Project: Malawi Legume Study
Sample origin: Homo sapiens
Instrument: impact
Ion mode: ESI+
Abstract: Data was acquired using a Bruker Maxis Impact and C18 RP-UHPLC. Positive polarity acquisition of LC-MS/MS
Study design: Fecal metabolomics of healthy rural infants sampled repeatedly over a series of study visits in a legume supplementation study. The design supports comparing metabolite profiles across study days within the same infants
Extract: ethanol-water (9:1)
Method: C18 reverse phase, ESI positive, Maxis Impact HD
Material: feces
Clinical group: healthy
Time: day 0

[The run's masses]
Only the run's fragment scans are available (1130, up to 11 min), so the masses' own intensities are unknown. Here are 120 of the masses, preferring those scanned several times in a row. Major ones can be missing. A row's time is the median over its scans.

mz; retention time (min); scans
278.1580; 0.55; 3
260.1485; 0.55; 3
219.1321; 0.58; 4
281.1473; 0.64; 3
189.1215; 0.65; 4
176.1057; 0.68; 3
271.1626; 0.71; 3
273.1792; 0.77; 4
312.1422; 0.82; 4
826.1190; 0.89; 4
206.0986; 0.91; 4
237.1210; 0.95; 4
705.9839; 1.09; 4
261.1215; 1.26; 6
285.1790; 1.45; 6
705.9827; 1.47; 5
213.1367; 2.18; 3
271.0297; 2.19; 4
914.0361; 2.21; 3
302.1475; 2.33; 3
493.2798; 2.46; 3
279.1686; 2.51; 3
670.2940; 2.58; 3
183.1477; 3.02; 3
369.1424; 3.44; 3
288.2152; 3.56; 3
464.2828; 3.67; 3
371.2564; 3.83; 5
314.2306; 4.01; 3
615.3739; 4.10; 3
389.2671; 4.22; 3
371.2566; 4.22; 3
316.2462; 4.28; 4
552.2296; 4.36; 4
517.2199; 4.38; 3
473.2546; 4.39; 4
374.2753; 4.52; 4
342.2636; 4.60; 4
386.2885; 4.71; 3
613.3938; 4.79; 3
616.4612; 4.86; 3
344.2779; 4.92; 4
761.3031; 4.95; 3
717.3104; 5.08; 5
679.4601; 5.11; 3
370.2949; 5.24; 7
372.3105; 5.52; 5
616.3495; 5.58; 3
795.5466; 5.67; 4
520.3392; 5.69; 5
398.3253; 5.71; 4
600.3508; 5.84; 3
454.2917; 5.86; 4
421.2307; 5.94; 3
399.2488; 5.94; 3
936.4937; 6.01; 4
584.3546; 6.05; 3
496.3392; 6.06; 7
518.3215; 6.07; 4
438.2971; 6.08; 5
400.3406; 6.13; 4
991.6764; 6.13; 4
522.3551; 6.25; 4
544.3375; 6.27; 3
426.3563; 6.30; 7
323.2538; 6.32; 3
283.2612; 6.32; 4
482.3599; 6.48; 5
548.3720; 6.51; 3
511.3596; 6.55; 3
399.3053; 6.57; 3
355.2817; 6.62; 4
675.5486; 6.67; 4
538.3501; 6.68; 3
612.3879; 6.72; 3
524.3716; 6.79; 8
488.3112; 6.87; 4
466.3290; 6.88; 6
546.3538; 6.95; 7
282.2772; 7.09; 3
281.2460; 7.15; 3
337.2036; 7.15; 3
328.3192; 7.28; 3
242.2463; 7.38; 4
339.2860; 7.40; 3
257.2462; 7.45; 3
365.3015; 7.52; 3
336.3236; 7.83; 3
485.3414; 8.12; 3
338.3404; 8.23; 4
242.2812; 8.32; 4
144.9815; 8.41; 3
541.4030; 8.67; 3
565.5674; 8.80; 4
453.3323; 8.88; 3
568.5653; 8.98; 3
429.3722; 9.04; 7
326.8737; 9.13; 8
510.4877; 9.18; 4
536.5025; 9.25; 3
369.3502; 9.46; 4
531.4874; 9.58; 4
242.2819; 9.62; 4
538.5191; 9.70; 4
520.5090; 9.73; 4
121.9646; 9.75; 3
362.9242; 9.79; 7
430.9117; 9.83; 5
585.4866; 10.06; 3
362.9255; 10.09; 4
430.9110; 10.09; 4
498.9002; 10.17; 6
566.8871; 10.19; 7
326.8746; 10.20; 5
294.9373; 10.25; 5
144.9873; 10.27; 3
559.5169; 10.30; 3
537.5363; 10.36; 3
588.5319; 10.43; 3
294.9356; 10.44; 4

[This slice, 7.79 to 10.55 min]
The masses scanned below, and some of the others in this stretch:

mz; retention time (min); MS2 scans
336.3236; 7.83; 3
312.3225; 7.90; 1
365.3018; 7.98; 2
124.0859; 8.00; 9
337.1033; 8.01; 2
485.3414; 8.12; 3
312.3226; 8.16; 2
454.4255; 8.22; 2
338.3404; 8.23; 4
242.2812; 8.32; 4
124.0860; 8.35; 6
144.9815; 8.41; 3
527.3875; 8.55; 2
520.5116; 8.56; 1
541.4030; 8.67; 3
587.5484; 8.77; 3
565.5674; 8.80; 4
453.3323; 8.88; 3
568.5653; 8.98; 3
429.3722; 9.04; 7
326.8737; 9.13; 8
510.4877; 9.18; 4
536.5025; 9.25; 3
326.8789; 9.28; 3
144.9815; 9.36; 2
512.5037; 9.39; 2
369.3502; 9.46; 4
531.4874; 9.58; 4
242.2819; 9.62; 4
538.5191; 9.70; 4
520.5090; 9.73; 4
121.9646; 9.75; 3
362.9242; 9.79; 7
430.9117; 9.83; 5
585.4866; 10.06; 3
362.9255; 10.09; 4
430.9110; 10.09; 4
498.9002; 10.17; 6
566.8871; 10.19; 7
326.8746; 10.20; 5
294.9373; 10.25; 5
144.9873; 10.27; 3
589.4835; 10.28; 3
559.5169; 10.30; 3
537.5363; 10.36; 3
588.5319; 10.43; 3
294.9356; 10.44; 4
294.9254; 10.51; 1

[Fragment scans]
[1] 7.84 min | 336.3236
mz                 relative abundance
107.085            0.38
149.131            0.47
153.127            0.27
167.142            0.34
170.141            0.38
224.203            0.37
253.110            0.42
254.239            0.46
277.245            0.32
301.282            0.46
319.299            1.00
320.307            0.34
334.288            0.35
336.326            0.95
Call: Ion formula C22H42NO+; adduct and structure open. A better scan would help confirm this.

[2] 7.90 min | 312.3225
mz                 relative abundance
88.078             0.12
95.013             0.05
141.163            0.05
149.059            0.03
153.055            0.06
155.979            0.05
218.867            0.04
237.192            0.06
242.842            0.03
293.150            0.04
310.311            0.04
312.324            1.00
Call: Ion formula C20H42NO+; adduct and structure open. A better scan would help confirm this.

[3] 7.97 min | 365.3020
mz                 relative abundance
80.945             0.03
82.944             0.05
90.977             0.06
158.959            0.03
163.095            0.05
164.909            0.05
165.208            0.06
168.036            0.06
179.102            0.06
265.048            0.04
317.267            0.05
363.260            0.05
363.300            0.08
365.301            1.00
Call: Ion formula C21H42NaO3+; adduct and structure open. This ion alone may not settle the call.

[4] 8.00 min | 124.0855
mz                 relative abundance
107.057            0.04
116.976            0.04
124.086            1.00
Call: Ion formula C6H10N3+; adduct and structure open. A better scan would help confirm this.

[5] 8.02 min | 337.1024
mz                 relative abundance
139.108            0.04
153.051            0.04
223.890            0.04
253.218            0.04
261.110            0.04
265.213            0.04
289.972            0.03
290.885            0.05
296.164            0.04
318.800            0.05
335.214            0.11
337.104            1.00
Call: Tentative composition C18H18NaO5+. A better scan would help confirm this.

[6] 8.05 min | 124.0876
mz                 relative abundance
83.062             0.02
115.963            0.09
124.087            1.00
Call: Ion formula C6H10N3+; adduct and structure open. A better scan would help confirm this.

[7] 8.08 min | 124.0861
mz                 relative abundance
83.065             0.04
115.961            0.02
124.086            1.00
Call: Ion formula C6H10N3+; adduct and structure open. A better scan would help confirm this.

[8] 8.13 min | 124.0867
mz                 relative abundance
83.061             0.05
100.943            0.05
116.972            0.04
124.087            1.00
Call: Ion formula C6H10N3+; adduct and structure open. A better scan would help confirm this.

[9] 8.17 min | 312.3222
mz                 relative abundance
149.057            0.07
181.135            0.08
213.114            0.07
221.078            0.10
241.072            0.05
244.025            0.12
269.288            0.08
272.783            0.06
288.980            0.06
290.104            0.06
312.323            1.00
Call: Tentative composition C20H42NO+. A better scan would help confirm this.

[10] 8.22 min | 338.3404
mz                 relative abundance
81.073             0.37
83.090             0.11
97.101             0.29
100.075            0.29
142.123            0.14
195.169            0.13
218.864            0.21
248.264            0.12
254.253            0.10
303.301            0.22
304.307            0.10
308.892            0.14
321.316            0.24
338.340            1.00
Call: Tentative composition C22H44NO+.

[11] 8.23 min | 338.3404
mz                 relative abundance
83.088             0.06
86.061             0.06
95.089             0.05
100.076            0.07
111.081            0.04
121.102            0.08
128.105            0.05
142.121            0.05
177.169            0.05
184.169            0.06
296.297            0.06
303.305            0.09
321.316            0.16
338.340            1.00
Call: Tentatively the lipid FA 22:1 amide (C22H43NO, [M+H]+).

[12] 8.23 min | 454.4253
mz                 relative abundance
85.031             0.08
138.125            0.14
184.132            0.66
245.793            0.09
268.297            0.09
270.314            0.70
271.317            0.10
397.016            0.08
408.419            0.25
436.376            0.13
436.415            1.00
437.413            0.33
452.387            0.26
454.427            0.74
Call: Ion formula C28H56NO3+; adduct and structure open. A better scan would help confirm this. (p = 0.96).
Peaks: 138.125 C9H16N+; 184.132 C10H18NO2+; 268.297 C18H38N+; 270.314 C18H40N+; 408.419 C27H54NO+ (CH2O2 lost); 436.415 C28H54NO2+ (H2O lost); 454.427 C28H56NO3+ precursor
Candidates for C28H55NO3 [M+H]+, with the chance of each: 10-(octadecylamino)-10-oxodecanoic acid, CCCCCCCCCCCCCCCCCCNC(=O)CCCCCCCCC(=O)O (0.19); other (0.81)

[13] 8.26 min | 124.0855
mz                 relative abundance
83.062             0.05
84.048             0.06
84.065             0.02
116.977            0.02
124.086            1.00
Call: Ion formula C6H10N3+; adduct and structure open. A better scan would help confirm this.

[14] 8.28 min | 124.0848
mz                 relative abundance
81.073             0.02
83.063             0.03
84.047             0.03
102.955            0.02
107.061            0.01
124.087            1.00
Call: Ion formula C6H10N3+; adduct and structure open. A better scan would help confirm this.

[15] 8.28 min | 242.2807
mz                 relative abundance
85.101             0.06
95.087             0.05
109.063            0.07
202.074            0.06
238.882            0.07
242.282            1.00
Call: Tentative composition C16H36N+. A better scan would help confirm this.

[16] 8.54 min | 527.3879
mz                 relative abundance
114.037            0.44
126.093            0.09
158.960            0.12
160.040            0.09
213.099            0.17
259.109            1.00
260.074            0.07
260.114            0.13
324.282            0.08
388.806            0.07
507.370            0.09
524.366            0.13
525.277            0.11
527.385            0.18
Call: No formula scored well. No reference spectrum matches.

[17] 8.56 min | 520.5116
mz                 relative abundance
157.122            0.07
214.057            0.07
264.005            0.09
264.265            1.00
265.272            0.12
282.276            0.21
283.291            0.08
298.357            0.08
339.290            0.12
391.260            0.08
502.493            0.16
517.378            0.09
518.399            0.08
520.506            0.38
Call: Formula candidates: C34H66NO2+, score 0.22. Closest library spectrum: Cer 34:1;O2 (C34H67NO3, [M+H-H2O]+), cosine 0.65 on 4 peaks; too weak to name it.

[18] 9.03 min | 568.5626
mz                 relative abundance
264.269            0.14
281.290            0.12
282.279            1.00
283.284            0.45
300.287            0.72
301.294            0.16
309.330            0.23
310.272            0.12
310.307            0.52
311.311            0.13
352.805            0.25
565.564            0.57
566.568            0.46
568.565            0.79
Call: Tentative composition C36H74NO3+. (p = 0.66).
Peaks: 264.269 C18H34N+; 282.279 C18H36NO+; 300.287 C18H38NO2+; 310.272 C19H36NO2+; 310.307 C20H40NO+; 568.565 C36H74NO3+ precursor

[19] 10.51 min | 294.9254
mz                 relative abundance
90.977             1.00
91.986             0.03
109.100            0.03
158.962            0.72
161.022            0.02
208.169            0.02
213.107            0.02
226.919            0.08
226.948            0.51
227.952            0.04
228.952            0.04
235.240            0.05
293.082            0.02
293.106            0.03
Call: Likely inorganic or metal-containing ion. (p = 0.80)

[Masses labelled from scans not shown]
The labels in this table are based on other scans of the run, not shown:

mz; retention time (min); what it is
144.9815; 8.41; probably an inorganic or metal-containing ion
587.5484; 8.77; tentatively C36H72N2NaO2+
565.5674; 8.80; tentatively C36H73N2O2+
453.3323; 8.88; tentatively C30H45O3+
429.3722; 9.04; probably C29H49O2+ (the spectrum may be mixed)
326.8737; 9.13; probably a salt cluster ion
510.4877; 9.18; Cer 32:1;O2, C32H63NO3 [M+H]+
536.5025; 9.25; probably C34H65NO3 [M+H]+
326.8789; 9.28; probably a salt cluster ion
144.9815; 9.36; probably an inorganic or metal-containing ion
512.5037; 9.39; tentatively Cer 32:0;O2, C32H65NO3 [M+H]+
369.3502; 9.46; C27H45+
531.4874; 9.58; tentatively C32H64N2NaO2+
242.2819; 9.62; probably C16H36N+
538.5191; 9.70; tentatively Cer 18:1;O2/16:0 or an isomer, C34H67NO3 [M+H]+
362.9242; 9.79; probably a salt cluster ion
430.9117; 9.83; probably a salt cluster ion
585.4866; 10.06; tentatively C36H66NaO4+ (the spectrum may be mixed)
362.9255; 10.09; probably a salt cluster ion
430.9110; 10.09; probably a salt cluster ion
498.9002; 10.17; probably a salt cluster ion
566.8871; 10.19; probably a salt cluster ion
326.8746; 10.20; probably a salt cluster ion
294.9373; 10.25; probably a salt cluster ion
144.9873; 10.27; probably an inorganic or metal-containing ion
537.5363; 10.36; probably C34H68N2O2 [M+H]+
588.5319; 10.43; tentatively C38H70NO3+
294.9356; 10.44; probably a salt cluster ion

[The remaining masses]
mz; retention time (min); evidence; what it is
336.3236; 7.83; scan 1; probably C22H42NO+
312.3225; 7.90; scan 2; probably C20H42NO+
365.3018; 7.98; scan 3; probably C21H42NaO3+
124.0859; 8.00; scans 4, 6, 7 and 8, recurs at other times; probably C6H10N3+ (perhaps background, or a peak's tail)
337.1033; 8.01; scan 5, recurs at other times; tentatively C18H18NaO5+ (perhaps background, or a peak's tail)
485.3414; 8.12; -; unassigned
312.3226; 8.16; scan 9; tentatively C20H42NO+
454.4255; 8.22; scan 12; probably C28H56NO3+
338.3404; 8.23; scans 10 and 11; tentatively FA 22:1 amide, C22H43NO [M+H]+, usually a lab contaminant
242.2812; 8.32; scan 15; tentatively C16H36N+
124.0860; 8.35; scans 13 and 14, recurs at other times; probably C6H10N3+ (perhaps background, or a peak's tail)
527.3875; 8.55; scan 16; unassigned
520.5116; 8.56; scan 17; unassigned
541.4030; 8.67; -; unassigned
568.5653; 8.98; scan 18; tentatively C36H74NO3+
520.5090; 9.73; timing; probably [M+H-H2O]+ of the molecule that gives 538.5191 (tentatively Cer 18:1;O2/16:0 or an isomer)
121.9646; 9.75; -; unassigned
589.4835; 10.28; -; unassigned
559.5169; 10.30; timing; probably [M+Na]+ of the molecule that gives 537.5363 (C34H68N2O2)
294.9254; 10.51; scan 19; probably an inorganic or metal-containing ion

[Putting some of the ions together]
- At 9.70 min, 2 masses probably come from one molecule, tentatively Cer 18:1;O2/16:0 or an isomer (C34H67NO3): 538.5191 [M+H]+ and 520.5090 [M+H-H2O]+.
- At 10.36 min, 2 masses probably come from one molecule, C34H68N2O2: 537.5363 [M+H]+ and 559.5169 [M+Na]+.